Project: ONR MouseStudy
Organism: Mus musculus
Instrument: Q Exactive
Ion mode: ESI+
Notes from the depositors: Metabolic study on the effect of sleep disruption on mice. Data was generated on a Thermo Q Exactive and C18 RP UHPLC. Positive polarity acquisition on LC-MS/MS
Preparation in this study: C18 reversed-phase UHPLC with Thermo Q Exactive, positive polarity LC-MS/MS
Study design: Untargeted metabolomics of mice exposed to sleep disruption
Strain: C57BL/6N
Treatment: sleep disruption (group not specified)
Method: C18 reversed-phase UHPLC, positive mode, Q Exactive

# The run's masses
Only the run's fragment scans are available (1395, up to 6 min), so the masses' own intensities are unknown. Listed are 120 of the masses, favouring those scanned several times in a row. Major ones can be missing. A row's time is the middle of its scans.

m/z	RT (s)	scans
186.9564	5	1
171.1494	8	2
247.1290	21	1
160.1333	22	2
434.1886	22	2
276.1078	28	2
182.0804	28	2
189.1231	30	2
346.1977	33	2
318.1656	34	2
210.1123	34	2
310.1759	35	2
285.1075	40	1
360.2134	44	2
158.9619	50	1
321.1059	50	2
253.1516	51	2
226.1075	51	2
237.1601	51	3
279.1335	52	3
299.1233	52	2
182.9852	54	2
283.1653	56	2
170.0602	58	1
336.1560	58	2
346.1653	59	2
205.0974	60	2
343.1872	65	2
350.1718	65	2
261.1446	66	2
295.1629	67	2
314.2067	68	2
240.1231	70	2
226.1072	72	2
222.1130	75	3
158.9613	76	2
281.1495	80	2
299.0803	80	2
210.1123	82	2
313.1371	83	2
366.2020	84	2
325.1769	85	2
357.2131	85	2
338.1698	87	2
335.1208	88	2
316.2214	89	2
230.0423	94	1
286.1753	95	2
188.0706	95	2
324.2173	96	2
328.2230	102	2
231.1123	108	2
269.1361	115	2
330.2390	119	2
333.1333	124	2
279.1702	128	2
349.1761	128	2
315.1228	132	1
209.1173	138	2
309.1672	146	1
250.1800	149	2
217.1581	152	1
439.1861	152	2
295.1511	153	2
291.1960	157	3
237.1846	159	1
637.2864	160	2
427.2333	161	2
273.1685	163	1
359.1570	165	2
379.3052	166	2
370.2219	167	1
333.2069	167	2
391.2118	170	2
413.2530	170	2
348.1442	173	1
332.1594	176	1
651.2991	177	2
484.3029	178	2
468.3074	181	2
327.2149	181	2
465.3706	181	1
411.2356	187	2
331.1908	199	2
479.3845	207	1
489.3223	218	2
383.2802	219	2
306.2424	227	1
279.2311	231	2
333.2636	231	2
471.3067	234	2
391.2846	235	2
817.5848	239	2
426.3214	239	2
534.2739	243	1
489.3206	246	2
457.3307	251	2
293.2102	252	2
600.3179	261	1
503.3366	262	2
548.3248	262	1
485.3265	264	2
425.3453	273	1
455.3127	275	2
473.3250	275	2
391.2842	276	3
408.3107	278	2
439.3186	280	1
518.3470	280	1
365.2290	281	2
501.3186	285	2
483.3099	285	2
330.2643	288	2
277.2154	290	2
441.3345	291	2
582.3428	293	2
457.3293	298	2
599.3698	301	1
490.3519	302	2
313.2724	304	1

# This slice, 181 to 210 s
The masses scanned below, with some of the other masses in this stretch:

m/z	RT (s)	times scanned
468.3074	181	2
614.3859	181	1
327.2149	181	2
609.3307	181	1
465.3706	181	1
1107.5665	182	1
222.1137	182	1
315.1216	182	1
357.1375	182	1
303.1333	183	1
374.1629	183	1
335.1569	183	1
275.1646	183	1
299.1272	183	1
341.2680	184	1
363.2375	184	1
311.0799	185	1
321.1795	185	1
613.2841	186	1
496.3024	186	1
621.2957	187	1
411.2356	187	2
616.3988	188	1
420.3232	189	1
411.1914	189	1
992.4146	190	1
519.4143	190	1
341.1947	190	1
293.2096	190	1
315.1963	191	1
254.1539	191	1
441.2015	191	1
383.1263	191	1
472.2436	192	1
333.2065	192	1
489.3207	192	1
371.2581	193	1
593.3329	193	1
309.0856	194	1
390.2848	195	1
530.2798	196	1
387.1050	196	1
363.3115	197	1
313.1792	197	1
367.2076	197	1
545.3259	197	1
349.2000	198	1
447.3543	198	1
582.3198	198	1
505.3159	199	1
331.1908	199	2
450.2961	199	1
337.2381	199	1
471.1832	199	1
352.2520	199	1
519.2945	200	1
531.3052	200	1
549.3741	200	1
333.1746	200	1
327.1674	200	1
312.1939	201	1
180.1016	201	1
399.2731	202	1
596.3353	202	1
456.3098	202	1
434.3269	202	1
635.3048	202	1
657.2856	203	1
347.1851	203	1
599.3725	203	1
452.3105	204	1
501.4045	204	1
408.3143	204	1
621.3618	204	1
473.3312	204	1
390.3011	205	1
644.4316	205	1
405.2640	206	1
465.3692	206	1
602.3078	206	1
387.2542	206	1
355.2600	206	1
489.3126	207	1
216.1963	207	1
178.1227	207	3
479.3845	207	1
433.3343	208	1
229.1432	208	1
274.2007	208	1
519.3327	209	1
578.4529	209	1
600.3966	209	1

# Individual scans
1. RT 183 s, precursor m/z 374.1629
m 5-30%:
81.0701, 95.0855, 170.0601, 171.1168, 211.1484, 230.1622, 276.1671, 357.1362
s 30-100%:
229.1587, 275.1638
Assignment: Losses from the precursor: NH3 to 357.1362. Fragments with one fitting formula: 171.1168 C13H15+, 95.0855 C7H11+, 81.0701 C6H9+. No formula scored well. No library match.

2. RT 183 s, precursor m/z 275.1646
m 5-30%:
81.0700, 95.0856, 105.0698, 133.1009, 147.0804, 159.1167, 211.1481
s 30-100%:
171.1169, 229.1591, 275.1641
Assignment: Losses from the precursor: CH2O2 to 229.1591, CH2O2 + H2O to 211.1481. Fragments with one fitting formula: 171.1169 C13H15+, 159.1167 C12H15+, 105.0698 C8H9+, 95.0856 C7H11+, 81.0700 C6H9+. No formula scored well. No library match.

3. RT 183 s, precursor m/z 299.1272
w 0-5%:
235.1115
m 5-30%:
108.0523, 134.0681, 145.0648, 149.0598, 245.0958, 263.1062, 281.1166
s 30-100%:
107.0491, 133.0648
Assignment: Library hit: Enterolactone; C18H18O4; [M+H]+; O=C1OCC(Cc2cccc(O)c2)C1Cc1cccc(O)c1. Class: Lignans, neolignans and related compounds / Furanoid lignans.
Assigned peaks:
  107.0491 = C7H7O+ from *Cc1cccc(O)c1
  133.0648 = C9H9O+
  145.0648 = C10H9O+
  149.0598 = C9H9O2+
  235.1115 = C17H15O+
  245.0958 = C18H13O+
  263.1062 = C18H15O2+
  281.1166 = C18H17O3+

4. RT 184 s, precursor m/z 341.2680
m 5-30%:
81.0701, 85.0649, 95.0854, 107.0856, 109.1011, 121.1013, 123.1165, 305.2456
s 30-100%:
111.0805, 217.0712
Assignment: Ion C20H37O4+, likely [M+H]+ of C20H36O4; structure open.
Assigned peaks:
  81.0701 = C6H9+
  85.0649 = C5H9O+
  95.0854 = C7H11+
  107.0856 = C8H11+
  109.1011 = C8H13+
  111.0805 = C7H11O+
  123.1165 = C9H15+
  305.2456 = C20H33O2+

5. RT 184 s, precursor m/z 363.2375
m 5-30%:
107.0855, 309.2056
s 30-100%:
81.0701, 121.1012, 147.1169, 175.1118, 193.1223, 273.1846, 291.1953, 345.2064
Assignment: Losses from the precursor: 3 H2O to 309.2056. Fragments with one fitting formula: 147.1169 C11H15+, 107.0855 C8H11+, 81.0701 C6H9+. Ranked ion formulas (unconfirmed): C19H31N4O3+, score 0.45. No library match.

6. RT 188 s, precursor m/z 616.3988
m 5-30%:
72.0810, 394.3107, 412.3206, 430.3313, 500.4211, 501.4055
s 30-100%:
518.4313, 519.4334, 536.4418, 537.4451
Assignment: Ion C31H58N3O7S+, likely [M+H]+ of C31H57N3O7S; structure open. Likely class: Steroids and steroid derivatives.
Assigned peaks:
  72.0810 = C4H10N+
  394.3107 = C19H44N3O3S+
  430.3313 = C27H44NO3+
  500.4211 = C28H58N3O2S+
  501.4055 = C28H57N2O3S+
  518.4313 = C31H56N3O3+
  536.4418 = C31H58N3O4+
Possible structures for C31H57N3O7S [M+H]+ (probability):
  0.07 CC(CCC(=O)NCCCCNCCCN)C1CCC2C3C(O)CC4CC(OS(=O)(=O)O)CCC4(C)C3CC(O)C12C (in silico)
  0.07 CC(CCC(=O)NCCCNCCCCN)C1CCC2C3C(O)CC4CC(OS(=O)(=O)O)CCC4(C)C3CC(O)C12C (in silico)
  0.86 other

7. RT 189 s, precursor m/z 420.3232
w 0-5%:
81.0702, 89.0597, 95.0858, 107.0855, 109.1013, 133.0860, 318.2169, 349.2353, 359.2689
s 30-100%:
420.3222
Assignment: Fragments with one fitting formula: 109.1013 C8H13+, 107.0855 C8H11+, 95.0858 C7H11+, 89.0597 C4H9O2+, 81.0702 C6H9+. No formula scored well. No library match.

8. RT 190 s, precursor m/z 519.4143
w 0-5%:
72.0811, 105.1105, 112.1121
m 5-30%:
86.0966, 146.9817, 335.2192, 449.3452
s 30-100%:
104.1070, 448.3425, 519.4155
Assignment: Best ion formula, uncertain: C31H55N2O4+. Another ion of the same compound would help confirm this.
Assigned peaks:
  72.0811 = C4H10N+
  86.0966 = C5H12N+
  104.1070 = C5H14NO+
  112.1121 = C7H14N+
  448.3425 = C27H46NO4+
  519.4155 = C31H55N2O4+ (precursor)

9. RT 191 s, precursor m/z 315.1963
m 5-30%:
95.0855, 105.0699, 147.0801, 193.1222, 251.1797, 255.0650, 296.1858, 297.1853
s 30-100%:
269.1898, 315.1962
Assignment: Losses from the precursor: H2O to 297.1853, CH2O2 to 269.1898, CH2O2 + H2O to 251.1797. Fragments with one fitting formula: 105.0699 C8H9+, 95.0855 C7H11+. No formula scored well. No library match.

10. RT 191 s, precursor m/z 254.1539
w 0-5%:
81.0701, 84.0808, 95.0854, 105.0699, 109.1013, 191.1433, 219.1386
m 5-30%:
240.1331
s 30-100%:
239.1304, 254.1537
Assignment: Best ion formula, uncertain: C17H20NO+.
Assigned peaks:
  81.0701 = C6H9+
  84.0808 = C5H10N+
  95.0854 = C7H11+
  105.0699 = C8H9+
  109.1013 = C8H13+
  239.1304 = C16H17NO+•
  254.1537 = C17H20NO+ (precursor)

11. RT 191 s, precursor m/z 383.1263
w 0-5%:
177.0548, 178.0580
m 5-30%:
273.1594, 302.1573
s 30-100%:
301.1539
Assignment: Ranked ion formulas (unconfirmed): C17H23N2O6S+, score 0.15. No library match.

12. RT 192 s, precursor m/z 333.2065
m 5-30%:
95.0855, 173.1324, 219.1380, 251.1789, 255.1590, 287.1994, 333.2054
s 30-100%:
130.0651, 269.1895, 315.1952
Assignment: Ion C20H29O4+, likely [M+H]+ of C20H28O4; structure open.
Assigned peaks:
  95.0855 = C7H11+
  173.1324 = C13H17+
  219.1380 = C14H19O2+
  251.1789 = C19H23+
  255.1590 = C14H23O4+
  269.1895 = C19H25O+
  287.1994 = C19H27O2+
  315.1952 = C20H27O3+
  333.2054 = C20H29O4+ (precursor)

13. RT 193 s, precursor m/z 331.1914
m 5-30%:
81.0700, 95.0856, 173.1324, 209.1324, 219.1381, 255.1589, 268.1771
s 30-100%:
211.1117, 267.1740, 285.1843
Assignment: The ion is C20H27O4+.
Assigned peaks:
  81.0700 = C6H9+
  95.0856 = C7H11+
  173.1324 = C13H17+
  209.1324 = C16H17+
  211.1117 = C15H15O+
  219.1381 = C14H19O2+
  255.1589 = C14H23O4+
  267.1740 = C19H23O+
  285.1843 = C19H25O2+

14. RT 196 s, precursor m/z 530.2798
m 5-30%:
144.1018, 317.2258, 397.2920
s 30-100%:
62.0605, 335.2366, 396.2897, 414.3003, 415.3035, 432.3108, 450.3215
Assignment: Best ion formula, uncertain: C26H44NO8S+. Likely class: Steroids and steroid derivatives.
Assigned peaks:
  62.0605 = C2H8NO+
  144.1018 = C7H14NO2+
  317.2258 = C24H29+
  335.2366 = C24H31O+
  396.2897 = C23H40O5+•
  432.3108 = C26H42NO4+
  450.3215 = C26H44NO5+

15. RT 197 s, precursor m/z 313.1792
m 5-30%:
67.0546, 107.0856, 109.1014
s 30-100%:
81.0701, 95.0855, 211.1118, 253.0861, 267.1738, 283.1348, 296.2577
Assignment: The ion is C20H25O3+.
Assigned peaks:
  67.0546 = C5H7+
  81.0701 = C6H9+
  95.0855 = C7H11+
  107.0856 = C8H11+
  109.1014 = C8H13+
  211.1118 = C15H15O+
  267.1738 = C19H23O+
  283.1348 = C18H19O3+

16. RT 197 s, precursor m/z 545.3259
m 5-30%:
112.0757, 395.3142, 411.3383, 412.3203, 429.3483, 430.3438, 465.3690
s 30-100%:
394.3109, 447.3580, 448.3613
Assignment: Ion C27H49N2O7S+, likely [M+H]+ of C27H48N2O7S; structure open. Likely class: Steroids and steroid derivatives.
Assigned peaks:
  112.0757 = C6H10NO+
  411.3383 = C24H47N2OS+
  429.3483 = C24H49N2O2S+
  447.3580 = C27H47N2O3+
  465.3690 = C27H49N2O4+
Possible structures for C27H48N2O7S [M+H]+ (probability):
  0.17 CC(CCC(=O)NCCCN)C1CCC2C3C(O)CC4CC(OS(=O)(=O)O)CCC4(C)C3CC(O)C12C (in silico)
  0.04 CC(CCC(=O)NCCCN)C1CCC2C3C(OS(=O)(=O)O)CC4CC(O)CCC4(C)C3CC(O)C12C (in silico)
  0.79 other

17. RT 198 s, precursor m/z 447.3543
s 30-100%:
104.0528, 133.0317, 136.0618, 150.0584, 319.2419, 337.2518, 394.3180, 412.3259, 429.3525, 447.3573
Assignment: No formula scored well. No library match.

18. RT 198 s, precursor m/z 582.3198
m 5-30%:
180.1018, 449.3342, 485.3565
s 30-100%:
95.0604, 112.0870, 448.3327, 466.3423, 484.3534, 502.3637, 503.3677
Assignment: Losses from the precursor: SO3 to 502.3637. Fragments with one fitting formula: 95.0604 C5H7N2+. No formula scored well. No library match.

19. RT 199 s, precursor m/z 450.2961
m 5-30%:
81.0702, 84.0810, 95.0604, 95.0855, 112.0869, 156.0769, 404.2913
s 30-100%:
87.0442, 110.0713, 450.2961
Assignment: Best ion formula, uncertain: C24H40N3O5+.
Assigned peaks:
  81.0702 = C6H9+
  84.0810 = C5H10N+
  87.0442 = C4H7O2+
  95.0604 = C5H7N2+
  95.0855 = C7H11+
  110.0713 = C5H8N3+
  112.0869 = C5H10N3+
  156.0769 = C6H10N3O2+
  404.2913 = C23H38N3O3+
  450.2961 = C24H40N3O5+ (precursor)

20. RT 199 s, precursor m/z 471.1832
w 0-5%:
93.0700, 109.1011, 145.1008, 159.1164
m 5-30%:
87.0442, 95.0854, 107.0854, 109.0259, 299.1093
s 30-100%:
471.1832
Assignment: Fragments with one fitting formula: 159.1164 C12H15+, 145.1008 C11H13+, 109.1011 C8H13+, 107.0854 C8H11+, 95.0854 C7H11+, 93.0700 C7H9+, 87.0442 C4H7O2+. No formula scored well. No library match.

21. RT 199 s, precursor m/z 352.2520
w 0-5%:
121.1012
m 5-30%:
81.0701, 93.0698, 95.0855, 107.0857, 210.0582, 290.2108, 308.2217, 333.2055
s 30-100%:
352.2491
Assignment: Fragments with one fitting formula: 107.0857 C8H11+, 95.0855 C7H11+, 93.0698 C7H9+, 81.0701 C6H9+. No formula scored well. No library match.

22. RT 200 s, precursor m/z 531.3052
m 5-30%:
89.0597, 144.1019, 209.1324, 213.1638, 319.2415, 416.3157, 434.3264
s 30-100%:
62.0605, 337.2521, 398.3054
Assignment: Ion C26H47N2O7S+, likely [M+NH4]+ of C26H43NO7S; structure open. Likely class: Steroids and steroid derivatives. This scan alone may not settle the call.
Assigned peaks:
  62.0605 = C2H8NO+
  144.1019 = C7H14NO2+
  213.1638 = C16H21+
  434.3264 = C26H44NO4+
Possible structures for C26H43NO7S [M+NH4]+ (probability):
  0.13 7-oxo-taurodeoxycholate, CC(CCC(=O)NCCS(=O)(=O)O)C1CCC2C3C(=O)CC4CC(O)CCC4(C)C3CC(O)C12C
  0.07 CC(CCC(=O)NCCS(=O)(=O)O)C1CCC2C3C(=O)C(O)C4CC(O)CCC4(C)C3CCC12C (in silico)
  0.80 other

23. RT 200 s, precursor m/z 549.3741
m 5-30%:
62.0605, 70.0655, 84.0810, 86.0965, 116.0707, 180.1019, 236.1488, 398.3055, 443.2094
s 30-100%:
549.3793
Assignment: Fragments with one fitting formula: 116.0707 C5H10NO2+, 86.0965 C5H12N+, 84.0810 C5H10N+, 70.0655 C4H8N+, 62.0605 C2H8NO+. Ranked ion formulas (unconfirmed): C27H53N2O9+, score 0.20. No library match.

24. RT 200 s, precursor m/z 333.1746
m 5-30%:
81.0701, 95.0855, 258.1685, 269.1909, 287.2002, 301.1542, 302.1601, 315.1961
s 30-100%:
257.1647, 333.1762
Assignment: Fragments with one fitting formula: 95.0855 C7H11+, 81.0701 C6H9+. No formula scored well. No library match.

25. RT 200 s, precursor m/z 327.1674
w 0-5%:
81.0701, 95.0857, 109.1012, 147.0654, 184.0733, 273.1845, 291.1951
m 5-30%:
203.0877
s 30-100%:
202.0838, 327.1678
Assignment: Fragments with one fitting formula: 95.0857 C7H11+, 81.0701 C6H9+. No formula scored well. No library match.

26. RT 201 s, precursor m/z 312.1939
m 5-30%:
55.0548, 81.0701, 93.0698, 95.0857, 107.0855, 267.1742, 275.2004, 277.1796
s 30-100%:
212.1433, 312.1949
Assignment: Losses from the precursor: CH3NO to 267.1742. Fragments with one fitting formula: 107.0855 C8H11+, 95.0857 C7H11+, 93.0698 C7H9+, 81.0701 C6H9+, 55.0548 C4H7+. No formula scored well. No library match.

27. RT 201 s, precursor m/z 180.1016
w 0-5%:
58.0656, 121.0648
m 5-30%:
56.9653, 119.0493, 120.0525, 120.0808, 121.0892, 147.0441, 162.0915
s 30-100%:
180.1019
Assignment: Ion C10H14NO2+, likely [M+H]+ of C10H13NO2; structure open.

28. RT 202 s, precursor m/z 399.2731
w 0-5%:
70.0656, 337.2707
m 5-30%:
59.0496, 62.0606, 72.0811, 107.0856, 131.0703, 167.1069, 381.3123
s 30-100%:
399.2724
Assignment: Fragments with one fitting formula: 107.0856 C8H11+, 72.0811 C4H10N+, 70.0656 C4H8N+, 62.0606 C2H8NO+, 59.0496 C3H7O+. No formula scored well. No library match.

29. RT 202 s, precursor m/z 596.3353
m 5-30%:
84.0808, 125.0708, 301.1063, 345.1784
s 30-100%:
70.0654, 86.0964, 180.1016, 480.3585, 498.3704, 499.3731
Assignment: Fragments with one fitting formula: 86.0964 C5H12N+, 84.0808 C5H10N+, 70.0654 C4H8N+. No formula scored well. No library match.

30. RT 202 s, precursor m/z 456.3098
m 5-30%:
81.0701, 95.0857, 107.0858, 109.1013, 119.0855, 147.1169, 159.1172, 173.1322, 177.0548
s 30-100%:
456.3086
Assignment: The ion is C26H43NNaO4+. Another ion of the same compound would help confirm this.
Assigned peaks:
  81.0701 = C6H9+
  95.0857 = C7H11+
  107.0858 = C8H11+
  109.1013 = C8H13+
  119.0855 = C9H11+
  147.1169 = C11H15+
  159.1172 = C12H15+
  173.1322 = C13H17+
  177.0548 = C10H9O3+
  456.3086 = C26H43NNaO4+ (precursor)

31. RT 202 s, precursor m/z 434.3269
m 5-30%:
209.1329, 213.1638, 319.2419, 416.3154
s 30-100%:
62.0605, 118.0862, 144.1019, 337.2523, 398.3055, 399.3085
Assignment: The ion is C26H44NO4+. Likely class: Steroids and steroid derivatives.
Assigned peaks:
  62.0605 = C2H8NO+
  118.0862 = C5H12NO2+
  144.1019 = C7H14NO2+
  209.1329 = C16H17+
  213.1638 = C16H21+
  319.2419 = C24H31+
  337.2523 = C24H33O+
  398.3055 = C26H40NO2+
  416.3154 = C26H42NO3+

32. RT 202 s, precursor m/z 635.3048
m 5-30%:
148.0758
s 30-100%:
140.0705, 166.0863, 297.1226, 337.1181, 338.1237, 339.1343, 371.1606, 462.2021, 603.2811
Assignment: Ion C34H43N4O8+, likely [M+H]+ of C34H42N4O8; structure open. Likely class: Tetrapyrroles and derivatives.
Assigned peaks:
  140.0705 = C7H10NO2+
  148.0758 = C9H10NO+
  166.0863 = C9H12NO2+
  297.1226 = C17H17N2O3+
  337.1181 = C19H17N2O4+
  338.1237 = C16H20NO7+
  339.1343 = C19H19N2O4+
  371.1606 = C20H23N2O5+
  462.2021 = C26H28N3O5+
  603.2811 = C33H39N4O7+
Possible structures for C34H42N4O8 [M+H]+ (probability):
  0.12 CCC1=C(C)C(Cc2[nH]c(C3c4[nH]c(CC5NC(=O)C(C)=C5CCO)c(C)c4C(=O)C3C(=O)OC)c(CCC(=O)O)c2C)NC1=O (in silico)
  0.88 other

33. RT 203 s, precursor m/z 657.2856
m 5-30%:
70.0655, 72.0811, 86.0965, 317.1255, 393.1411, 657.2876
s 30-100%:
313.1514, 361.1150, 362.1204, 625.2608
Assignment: Elutes with scan 32, and the two masses fit one molecule, C34H42N4O8, as [M+H]+ there and [M+Na]+ here. That would make the ion C34H42N4NaO8+.
Assigned peaks:
  70.0655 = C4H8N+
  72.0811 = C4H10N+
  86.0965 = C5H12N+
  625.2608 = C33H38N4NaO7+
  657.2876 = C34H42N4NaO8+ (precursor)
Possible structures for C34H42N4O8 [M+Na]+ (probability):
  0.16 CCC1=C(C)C(Cc2[nH]c(C3c4[nH]c(CC5NC(=O)C(C)=C5CCO)c(C)c4C(=O)C3C(=O)OC)c(CCC(=O)O)c2C)NC1=O (in silico)
  0.84 other

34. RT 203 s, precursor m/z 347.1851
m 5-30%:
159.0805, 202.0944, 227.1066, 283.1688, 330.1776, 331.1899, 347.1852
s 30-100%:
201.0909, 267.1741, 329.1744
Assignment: The ion is C20H27O5+.
Assigned peaks:
  159.0805 = C11H11O+
  201.0909 = C13H13O2+
  227.1066 = C15H15O2+
  267.1741 = C19H23O+
  283.1688 = C19H23O2+
  329.1744 = C20H25O4+
  347.1852 = C20H27O5+ (precursor)

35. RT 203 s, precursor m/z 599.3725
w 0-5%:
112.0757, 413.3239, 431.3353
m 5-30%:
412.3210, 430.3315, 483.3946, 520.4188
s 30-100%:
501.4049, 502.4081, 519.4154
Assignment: Ion C31H55N2O7S+, likely [M+H]+ of C31H54N2O7S; structure open.
Assigned peaks:
  412.3210 = C27H42NO2+
  430.3315 = C27H44NO3+
  483.3946 = C28H55N2O2S+
  501.4049 = C31H53N2O3+
  519.4154 = C31H55N2O4+

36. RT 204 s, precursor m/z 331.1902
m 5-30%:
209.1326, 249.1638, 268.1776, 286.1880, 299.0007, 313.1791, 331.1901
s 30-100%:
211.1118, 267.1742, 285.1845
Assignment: [M+H]+ of C20H26O4; a weak lead is 15-Hydroxy-7-oxodehydroabietic acid, CC(C)(O)c1ccc2c(c1)C(=O)CC1C(C)(C(=O)O)CCCC21C or something close to it. Likely class: Prenol lipids.
Assigned peaks:
  209.1326 = C16H17+
  211.1118 = C15H15O+
  249.1638 = C19H21+
  267.1742 = C19H23O+
  285.1845 = C19H25O2+
  313.1791 = C20H25O3+
  331.1901 = C20H27O4+ (precursor)
Possible structures for C20H26O4 [M+H]+ (probability):
  0.12 15-Hydroxy-7-oxodehydroabietic acid, CC(C)(O)c1ccc2c(c1)C(=O)CC1C(C)(C(=O)O)CCCC21C
  0.12 C=C(CO)c1ccc2c(c1)C(O)CC1C(C)(C(=O)O)CCCC21C
  0.76 other

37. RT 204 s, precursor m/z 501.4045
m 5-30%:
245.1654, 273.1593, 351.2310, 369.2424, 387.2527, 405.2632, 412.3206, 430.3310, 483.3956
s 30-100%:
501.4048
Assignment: Losses from the precursor: H2O to 483.3956. No formula scored well. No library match.

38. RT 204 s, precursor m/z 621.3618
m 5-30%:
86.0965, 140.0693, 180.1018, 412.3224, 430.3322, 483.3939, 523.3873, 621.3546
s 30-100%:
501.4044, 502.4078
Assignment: Losses from the precursor: H3PO4 to 523.3873. Fragments with one fitting formula: 86.0965 C5H12N+. No formula scored well. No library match.

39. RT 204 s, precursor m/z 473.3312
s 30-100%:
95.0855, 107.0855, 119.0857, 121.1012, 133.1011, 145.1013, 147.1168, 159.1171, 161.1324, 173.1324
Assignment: Fragments with one fitting formula: 173.1324 C13H17+, 161.1324 C12H17+, 159.1171 C12H15+, 147.1168 C11H15+, 145.1013 C11H13+, 119.0857 C9H11+, 107.0855 C8H11+, 95.0855 C7H11+. No formula scored well. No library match.

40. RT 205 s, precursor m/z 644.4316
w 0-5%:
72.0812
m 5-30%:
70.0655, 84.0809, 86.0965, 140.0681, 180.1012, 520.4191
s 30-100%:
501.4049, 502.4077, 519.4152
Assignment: Fragments with one fitting formula: 86.0965 C5H12N+, 84.0809 C5H10N+, 70.0655 C4H8N+. No formula scored well. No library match.

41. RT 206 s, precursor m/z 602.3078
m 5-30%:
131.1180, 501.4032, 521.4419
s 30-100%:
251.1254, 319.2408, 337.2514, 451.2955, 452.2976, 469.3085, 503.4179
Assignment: Best ion formula, uncertain: C28H48N3O9S+. This spectrum alone may not be enough to confirm it.
Assigned peaks:
  131.1180 = C6H15N2O+
  251.1254 = C9H19N2O6+
  469.3085 = C25H45N2O4S+

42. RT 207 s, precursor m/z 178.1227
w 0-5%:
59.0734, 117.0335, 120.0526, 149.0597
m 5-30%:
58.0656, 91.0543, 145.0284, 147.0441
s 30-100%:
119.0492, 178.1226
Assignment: The ion is C11H16NO+.
Assigned peaks:
  58.0656 = C3H8N+
  91.0543 = C7H7+
  119.0492 = C8H7O+
  178.1226 = C11H16NO+ (precursor)
Possible structures for C11H16NO [M]+ (probability):
  0.16 (2-formylphenyl)methyl-trimethylazanium, C[N+](C)(C)Cc1ccccc1C=O
  0.09 trimethyl(phenacyl)azanium, C[N+](C)(C)CC(=O)c1ccccc1
  0.06 (3-formylphenyl)methyl-trimethylazanium, C[N+](C)(C)Cc1cccc(C=O)c1
  0.69 other

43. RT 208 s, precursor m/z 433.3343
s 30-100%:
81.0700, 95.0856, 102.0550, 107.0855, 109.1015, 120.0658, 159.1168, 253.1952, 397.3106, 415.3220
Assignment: The ion is C27H45O4+. Likely class: Steroids and steroid derivatives.
Assigned peaks:
  81.0700 = C6H9+
  95.0856 = C7H11+
  107.0855 = C8H11+
  109.1015 = C8H13+
  159.1168 = C12H15+
  397.3106 = C27H41O2+
  415.3220 = C27H43O3+

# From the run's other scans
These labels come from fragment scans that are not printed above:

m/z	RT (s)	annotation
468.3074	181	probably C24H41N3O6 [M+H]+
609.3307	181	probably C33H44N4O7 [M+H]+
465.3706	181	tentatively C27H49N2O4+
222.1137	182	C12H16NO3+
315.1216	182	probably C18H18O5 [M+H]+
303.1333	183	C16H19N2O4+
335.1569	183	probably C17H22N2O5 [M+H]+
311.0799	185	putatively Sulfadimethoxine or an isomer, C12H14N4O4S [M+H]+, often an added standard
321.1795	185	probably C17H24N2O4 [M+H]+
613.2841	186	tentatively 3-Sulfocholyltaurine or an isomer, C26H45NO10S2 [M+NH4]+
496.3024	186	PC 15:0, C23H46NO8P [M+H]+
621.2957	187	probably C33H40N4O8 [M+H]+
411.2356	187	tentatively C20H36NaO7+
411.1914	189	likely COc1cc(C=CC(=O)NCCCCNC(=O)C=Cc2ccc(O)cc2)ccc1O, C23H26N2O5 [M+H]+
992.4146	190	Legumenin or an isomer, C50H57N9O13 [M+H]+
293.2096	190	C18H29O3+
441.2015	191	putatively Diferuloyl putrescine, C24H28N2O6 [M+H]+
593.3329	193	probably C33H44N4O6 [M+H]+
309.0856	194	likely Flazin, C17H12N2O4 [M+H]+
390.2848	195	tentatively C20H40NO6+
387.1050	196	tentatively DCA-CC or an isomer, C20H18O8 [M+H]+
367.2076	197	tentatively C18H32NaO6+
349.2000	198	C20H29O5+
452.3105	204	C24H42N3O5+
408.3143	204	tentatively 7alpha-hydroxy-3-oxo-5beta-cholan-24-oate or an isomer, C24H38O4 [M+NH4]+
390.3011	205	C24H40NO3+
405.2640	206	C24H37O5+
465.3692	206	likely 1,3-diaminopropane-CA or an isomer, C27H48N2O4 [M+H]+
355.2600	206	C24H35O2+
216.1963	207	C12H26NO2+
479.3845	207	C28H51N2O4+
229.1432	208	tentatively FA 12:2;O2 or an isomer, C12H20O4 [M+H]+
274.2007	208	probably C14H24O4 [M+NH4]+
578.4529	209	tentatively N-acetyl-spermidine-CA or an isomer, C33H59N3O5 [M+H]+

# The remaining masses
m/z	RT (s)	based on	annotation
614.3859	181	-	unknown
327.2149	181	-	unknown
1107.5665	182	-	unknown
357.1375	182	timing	probably [M+Na]+ of the molecule that gives 335.1569 (C17H22N2O5)
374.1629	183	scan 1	unknown
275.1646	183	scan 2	unknown
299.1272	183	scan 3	putatively Enterolactone, C18H18O4 [M+H]+
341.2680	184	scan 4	probably C20H36O4 [M+H]+
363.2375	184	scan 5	unknown
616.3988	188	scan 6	probably C31H57N3O7S [M+H]+
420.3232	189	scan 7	unknown
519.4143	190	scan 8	tentatively C31H55N2O4+
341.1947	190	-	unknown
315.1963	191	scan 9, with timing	probably [M+H-H2O]+ of the molecule that gives 333.2065 (C20H28O4)
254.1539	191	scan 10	tentatively C17H20NO+
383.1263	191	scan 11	unknown
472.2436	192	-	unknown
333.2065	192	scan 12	probably C20H28O4 [M+H]+
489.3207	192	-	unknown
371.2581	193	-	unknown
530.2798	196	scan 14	tentatively C26H44NO8S+
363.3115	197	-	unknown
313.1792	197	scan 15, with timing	probably [M+H-H2O]+ of the molecule that gives 331.1908 (tentatively 15-Hydroxy-7-oxodehydroabietic acid or an isomer)
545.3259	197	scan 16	probably C27H48N2O7S [M+H]+
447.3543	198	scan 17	unknown
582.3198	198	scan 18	unknown
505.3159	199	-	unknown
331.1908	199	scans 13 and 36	tentatively 15-Hydroxy-7-oxodehydroabietic acid or an isomer, C20H26O4 [M+H]+
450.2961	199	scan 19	tentatively C24H40N3O5+
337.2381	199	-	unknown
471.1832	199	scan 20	unknown
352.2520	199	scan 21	unknown
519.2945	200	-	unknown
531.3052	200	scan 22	probably C26H43NO7S [M+NH4]+
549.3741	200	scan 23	unknown
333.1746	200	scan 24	unknown
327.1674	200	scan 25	unknown
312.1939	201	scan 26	unknown
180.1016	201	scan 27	probably C10H13NO2 [M+H]+
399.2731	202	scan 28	unknown
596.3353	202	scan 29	unknown
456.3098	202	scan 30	probably C26H43NNaO4+
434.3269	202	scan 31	C26H44NO4+
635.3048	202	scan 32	probably C34H42N4O8 [M+H]+
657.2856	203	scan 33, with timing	probably [M+Na]+ of the molecule that gives 635.3048 (C34H42N4O8)
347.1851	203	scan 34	C20H27O5+
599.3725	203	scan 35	probably C31H54N2O7S [M+H]+
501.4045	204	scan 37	unknown
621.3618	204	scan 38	unknown
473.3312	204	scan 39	unknown
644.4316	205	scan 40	unknown
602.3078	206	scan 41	tentatively C28H48N3O9S+
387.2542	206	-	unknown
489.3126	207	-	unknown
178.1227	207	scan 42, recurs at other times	C11H16NO+ (perhaps background, or a peak's tail)
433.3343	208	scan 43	C27H45O4+
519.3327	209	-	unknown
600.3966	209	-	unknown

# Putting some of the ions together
- At 183 s, 2 masses probably come from one molecule, C17H22N2O5: 335.1569 [M+H]+ and 357.1375 [M+Na]+.
- At 192 s, 2 masses probably come from one molecule, C20H28O4: 333.2065 [M+H]+ and 315.1963 [M+H-H2O]+.
- At 199 s, 2 masses probably come from one molecule, tentatively 15-Hydroxy-7-oxodehydroabietic acid or an isomer (C20H26O4): 331.1908 [M+H]+ and 313.1792 [M+H-H2O]+.
- At 202 s, 2 masses probably come from one molecule, C34H42N4O8: 635.3048 [M+H]+ and 657.2856 [M+Na]+.